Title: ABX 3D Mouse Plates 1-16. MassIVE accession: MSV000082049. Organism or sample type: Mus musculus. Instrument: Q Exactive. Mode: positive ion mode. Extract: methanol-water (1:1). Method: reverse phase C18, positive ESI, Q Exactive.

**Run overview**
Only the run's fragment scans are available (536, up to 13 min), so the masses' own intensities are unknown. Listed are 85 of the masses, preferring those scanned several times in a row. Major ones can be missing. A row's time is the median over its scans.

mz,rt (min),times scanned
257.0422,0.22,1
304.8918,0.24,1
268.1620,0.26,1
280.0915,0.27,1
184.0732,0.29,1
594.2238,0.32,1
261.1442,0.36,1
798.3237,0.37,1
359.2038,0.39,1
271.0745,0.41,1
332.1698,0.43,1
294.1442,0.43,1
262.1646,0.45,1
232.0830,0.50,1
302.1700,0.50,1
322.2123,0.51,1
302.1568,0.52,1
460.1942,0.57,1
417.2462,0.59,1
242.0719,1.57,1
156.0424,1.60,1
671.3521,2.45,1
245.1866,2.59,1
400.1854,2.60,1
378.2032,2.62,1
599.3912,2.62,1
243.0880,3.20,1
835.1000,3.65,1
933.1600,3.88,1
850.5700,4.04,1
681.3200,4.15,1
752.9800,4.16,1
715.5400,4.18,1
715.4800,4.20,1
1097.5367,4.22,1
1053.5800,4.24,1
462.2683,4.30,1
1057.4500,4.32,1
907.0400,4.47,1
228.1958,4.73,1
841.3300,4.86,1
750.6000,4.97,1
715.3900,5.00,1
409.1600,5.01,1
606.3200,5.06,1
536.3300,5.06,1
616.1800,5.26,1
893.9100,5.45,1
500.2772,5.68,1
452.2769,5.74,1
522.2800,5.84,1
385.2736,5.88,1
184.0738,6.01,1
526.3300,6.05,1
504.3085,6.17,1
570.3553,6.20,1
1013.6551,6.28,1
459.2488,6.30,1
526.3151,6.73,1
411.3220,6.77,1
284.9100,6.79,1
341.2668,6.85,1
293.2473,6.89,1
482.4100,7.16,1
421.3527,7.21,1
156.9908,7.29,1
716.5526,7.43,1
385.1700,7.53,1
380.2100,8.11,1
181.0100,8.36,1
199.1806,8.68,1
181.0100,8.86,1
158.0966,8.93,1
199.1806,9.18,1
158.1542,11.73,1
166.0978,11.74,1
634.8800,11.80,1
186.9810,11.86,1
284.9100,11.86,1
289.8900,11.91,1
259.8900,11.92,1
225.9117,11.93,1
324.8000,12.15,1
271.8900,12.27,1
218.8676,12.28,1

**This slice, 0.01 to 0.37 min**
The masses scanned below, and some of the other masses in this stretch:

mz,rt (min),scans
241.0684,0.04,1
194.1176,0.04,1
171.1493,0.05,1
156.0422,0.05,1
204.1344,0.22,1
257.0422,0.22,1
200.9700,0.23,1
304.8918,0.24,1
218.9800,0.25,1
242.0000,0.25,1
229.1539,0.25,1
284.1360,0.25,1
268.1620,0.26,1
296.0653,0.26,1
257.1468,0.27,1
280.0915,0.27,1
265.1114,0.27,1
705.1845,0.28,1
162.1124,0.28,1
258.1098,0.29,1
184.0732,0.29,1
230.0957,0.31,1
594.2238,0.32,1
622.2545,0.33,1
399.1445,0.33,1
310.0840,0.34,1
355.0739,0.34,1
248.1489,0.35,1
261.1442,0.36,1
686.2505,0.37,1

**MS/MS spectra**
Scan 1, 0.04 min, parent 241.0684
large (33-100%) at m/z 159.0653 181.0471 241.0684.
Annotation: Tentatively triacetin, CC(=O)OCC(COC(C)=O)OC(C)=O (C9H14O6, [M+Na]+).
Fragment ions: 159.0653 = C7H11O4+ (C2H3NaO2 lost); 181.0471 = C7H10NaO4+ (C2H4O2 lost); 241.0684 = C9H14NaO6+ (precursor)
Structure candidates for C9H14O6 [M+Na]+, most likely first: triacetin, CC(=O)OCC(COC(C)=O)OC(C)=O (55%); dimethyl 3-acetyloxypentanedioate, COC(=O)CC(CC(=O)OC)OC(C)=O (6%); not listed (39%)

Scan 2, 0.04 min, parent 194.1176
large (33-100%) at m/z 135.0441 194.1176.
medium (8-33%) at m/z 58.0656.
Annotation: Tentatively (4-carboxyphenyl)methyl-trimethylazanium, C[N+](C)(C)Cc1ccc(C(=O)O)cc1 (C11H16NO2, [M]+).
Fragment ions: 58.0656 = C3H8N+ (C8H8O2 lost); 135.0441 = C8H7O2+ (C3H9N lost); 194.1176 = C11H16NO2+ (precursor)
Structure candidates for C11H16NO2 [M]+, most likely first: (4-carboxyphenyl)methyl-trimethylazanium, C[N+](C)(C)Cc1ccc(C(=O)O)cc1 (58%); (3-carboxyphenyl)methyl-trimethylazanium, C[N+](C)(C)Cc1cccc(C(=O)O)c1 (6%); not listed (36%)

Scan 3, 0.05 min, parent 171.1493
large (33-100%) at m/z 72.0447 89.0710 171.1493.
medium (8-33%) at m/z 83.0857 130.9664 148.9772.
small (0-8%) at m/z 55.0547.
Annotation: C9H19N2O+; most likely C9H18N2O as [M+H]+. No structure assigned.
Fragment ions: 55.0547 = C4H7+ (C5H12N2O lost); 72.0447 = C3H6NO+ (C6H13N lost); 83.0857 = C6H11+ (C3H8N2O lost); 89.0710 = C3H9N2O+ (C6H10 lost); 171.1493 = C9H19N2O+ (precursor)
Structure candidates for C9H18N2O [M+H]+, most likely first: 3-Cyclohexyl-1,1-dimethylurea, CN(C)C(=O)NC1CCCCC1 (28%); not listed (72%)

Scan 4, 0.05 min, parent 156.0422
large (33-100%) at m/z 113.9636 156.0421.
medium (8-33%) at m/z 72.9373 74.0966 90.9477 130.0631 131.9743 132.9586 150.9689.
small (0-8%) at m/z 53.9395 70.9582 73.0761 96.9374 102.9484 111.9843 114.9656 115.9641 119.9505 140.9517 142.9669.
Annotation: Reads as inorganic or metal-containing ion. This scan alone may not settle the call.

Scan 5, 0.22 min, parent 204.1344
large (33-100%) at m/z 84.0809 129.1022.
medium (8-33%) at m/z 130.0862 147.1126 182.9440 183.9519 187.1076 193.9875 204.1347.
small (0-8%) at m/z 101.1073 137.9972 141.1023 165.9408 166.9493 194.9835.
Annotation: [M+H]+ of C8H17N3O3; probably GK dipeptide, NCCCCC(NC(=O)CN)C(=O)O or a near isomer. Class: Carboxylic acids and derivatives.
Fragment ions: 84.0809 = C5H10N+ (C3H8N2O3 lost); 101.1073 = C5H13N2+ (C3H5NO3 lost); 129.1022 = C6H13N2O+ (C2H5NO2 lost); 130.0862 = C6H12NO2+ (C2H6N2O lost); 141.1023 = C7H13N2O+ (CH5NO2 lost); 147.1126 = C6H15N2O2+ (C2H3NO lost); 187.1076 = C8H15N2O3+ (NH3 lost); 204.1347 = C8H18N3O3+ (precursor)

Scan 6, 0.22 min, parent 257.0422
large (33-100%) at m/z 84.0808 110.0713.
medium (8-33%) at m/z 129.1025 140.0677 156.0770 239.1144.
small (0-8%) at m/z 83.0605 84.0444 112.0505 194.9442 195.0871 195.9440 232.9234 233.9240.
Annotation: By mass alone: 156.0770 C6H10N3O2+, 112.0505 C4H6N3O+, 110.0713 C5H8N3+, 84.0444 C4H6NO+, 83.0605 C4H7N2+. Possible markers: 110.0713 (histidine immonium). No confident formula. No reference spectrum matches.

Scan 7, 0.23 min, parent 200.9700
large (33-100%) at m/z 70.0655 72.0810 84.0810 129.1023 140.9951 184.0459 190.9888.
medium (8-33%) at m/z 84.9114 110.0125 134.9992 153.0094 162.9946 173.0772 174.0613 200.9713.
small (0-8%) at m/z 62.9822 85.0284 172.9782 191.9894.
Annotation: No confident formula. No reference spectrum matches.

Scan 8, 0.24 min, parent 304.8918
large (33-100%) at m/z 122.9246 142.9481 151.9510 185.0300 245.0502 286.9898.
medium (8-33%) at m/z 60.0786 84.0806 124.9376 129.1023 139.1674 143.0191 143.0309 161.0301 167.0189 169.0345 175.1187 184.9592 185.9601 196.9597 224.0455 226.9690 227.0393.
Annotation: Reads as inorganic or metal-containing ion. This scan alone may not settle the call.

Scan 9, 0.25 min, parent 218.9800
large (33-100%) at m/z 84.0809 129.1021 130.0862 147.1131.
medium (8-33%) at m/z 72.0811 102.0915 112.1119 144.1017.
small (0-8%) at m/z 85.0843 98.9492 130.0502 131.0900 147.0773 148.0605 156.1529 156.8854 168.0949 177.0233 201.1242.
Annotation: Reads as inorganic or metal-containing ion. This scan alone may not settle the call.

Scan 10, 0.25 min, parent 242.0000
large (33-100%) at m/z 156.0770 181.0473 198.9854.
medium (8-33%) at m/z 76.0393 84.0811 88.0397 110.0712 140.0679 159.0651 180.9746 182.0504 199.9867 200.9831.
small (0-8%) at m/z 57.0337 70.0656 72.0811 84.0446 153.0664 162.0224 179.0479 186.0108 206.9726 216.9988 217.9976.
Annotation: Reads as inorganic or metal-containing ion. This scan alone may not settle the call.

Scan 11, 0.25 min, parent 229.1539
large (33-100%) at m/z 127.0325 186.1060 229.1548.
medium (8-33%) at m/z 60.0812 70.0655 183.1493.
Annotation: The ion is C11H21N2O3+. This scan alone may not settle the call.

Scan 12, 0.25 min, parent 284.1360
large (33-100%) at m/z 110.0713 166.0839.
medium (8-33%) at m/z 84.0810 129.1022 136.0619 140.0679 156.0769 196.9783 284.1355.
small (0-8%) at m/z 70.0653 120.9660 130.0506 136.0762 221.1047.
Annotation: Tentative composition C11H18N5O4+. This ion alone may not settle the call.
Fragment ions: 70.0653 = C4H8N+; 84.0810 = C5H10N+; 110.0713 = C5H8N3+ (C6H10N2O4 lost); 129.1022 = C6H13N2O+ (C5H5N3O3 lost); 130.0506 = C5H8NO3+ (C6H10N4O lost); 136.0619 = C5H6N5+ (C6H12O4 lost); 136.0762 = C8H10NO+ (C3H8N4O3 lost); 156.0769 = C6H10N3O2+ (C5H8N2O2 lost); 284.1355 = C11H18N5O4+ (precursor)

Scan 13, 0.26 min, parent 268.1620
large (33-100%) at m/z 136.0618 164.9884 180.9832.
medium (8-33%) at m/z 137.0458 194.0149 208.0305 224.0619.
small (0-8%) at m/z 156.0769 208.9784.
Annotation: Tentative composition C11H23N3NaO3+. This ion alone may not settle the call. Much of the strong signal is not assigned to this ion.

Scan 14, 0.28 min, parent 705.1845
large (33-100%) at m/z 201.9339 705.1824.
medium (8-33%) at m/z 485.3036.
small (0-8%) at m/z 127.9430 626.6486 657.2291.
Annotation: The ion is C27H38NaO20+. This scan alone may not settle the call. Much of the strong signal is not assigned to this ion.

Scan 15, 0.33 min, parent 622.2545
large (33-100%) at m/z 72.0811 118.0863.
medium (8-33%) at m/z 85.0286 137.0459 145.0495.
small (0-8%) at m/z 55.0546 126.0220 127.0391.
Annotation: By mass alone: 137.0459 C5H5N4O+, 127.0391 C6H7O3+, 118.0863 C5H12NO2+, 85.0286 C4H5O2+, 72.0811 C4H10N+. Formula candidates: C28H40N5O9S+ 0.14. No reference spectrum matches.

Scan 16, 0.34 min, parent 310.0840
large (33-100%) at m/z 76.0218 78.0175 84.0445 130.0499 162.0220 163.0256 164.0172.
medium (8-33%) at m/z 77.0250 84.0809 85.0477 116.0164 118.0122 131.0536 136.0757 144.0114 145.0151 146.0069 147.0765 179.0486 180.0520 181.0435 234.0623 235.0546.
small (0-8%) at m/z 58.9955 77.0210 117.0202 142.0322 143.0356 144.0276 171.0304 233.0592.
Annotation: By mass alone: 136.0757 C8H10NO+, 130.0499 C5H8NO3+, 84.0809 C5H10N+, 84.0445 C4H6NO+. Possible markers: 136.0757 (tyrosine immonium), 84.0445 (glutamate or glutamine fragment). No confident formula. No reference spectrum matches.

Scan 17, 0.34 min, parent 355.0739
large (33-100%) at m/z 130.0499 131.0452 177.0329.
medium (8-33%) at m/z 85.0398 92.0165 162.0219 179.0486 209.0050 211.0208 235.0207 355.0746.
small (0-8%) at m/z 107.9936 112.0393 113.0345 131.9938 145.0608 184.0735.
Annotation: [M+H]+ of C10H18N4O6S2; probably Cys-Gly disulfide, NC(CSSCC(N)C(=O)NCC(=O)O)C(=O)NCC(=O)O or a near isomer. Class: Carboxylic acids and derivatives.
Fragment ions: 85.0398 = C3H5N2O+; 92.0165 = C2H6NOS+; 112.0393 = C5H6NO2+; 113.0345 = C4H5N2O2+; 130.0499 = C5H8NO3+; 131.0452 = C4H7N2O3+; 145.0608 = C5H9N2O3+; 162.0219 = C5H8NO3S+ (C5H11N3O3S lost); 177.0329 = C5H9N2O3S+ (C5H10N2O3S lost); 179.0486 = C5H11N2O3S+ (C5H8N2O3S lost); 209.0050 = C5H9N2O3S2+ (C5H10N2O3 lost); 211.0208 = C5H11N2O3S2+ (C5H8N2O3 lost); 235.0207 = C7H11N2O3S2+ (C3H8N2O3 lost); 355.0746 = C10H19N4O6S2+ (precursor)

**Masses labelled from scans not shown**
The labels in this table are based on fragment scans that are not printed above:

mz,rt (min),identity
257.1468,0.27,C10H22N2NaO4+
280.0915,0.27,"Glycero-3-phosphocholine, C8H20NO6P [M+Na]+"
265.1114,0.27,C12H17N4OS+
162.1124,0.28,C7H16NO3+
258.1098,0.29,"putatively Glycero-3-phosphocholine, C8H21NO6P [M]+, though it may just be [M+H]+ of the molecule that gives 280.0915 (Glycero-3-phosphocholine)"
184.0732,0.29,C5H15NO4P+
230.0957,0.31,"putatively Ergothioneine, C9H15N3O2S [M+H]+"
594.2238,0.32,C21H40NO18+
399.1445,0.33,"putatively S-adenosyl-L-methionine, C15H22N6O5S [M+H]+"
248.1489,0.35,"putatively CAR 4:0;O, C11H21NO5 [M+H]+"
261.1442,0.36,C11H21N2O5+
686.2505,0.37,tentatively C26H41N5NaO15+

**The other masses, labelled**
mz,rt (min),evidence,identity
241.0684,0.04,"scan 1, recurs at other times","tentatively triacetin, C9H14O6 [M+Na]+ (perhaps background, or a peak's tail)"
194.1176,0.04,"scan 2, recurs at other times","tentatively (4-carboxyphenyl)methyl-trimethylazanium, C11H16NO2 [M]+, usually a lab contaminant (perhaps background, or a peak's tail)"
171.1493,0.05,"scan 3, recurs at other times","probably C9H18N2O [M+H]+ (perhaps background, or a peak's tail)"
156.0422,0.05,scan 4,probably an inorganic or metal-containing ion
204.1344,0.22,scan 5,"likely GK dipeptide or an isomer, C8H17N3O3 [M+H]+"
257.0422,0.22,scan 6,not assigned
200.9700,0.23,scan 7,not assigned
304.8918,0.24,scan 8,probably an inorganic or metal-containing ion
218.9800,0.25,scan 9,probably an inorganic or metal-containing ion
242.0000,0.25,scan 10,probably an inorganic or metal-containing ion
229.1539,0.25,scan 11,probably C11H21N2O3+
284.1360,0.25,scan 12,tentatively C11H18N5O4+
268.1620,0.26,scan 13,tentatively C11H23N3NaO3+ (the spectrum may be mixed)
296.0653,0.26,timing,probably [M+K]+ of the molecule that gives 280.0915 (Glycero-3-phosphocholine)
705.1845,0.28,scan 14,probably C27H38NaO20+ (the spectrum may be mixed)
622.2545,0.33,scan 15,not assigned
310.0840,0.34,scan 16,not assigned
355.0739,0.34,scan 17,"likely Cys-Gly disulfide or an isomer, C10H18N4O6S2 [M+H]+"

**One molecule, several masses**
- At 0.27 min, 2 masses probably come from one molecule, Glycero-3-phosphocholine (C8H20NO6P): 280.0915 [M+Na]+ and 296.0653 [M+K]+.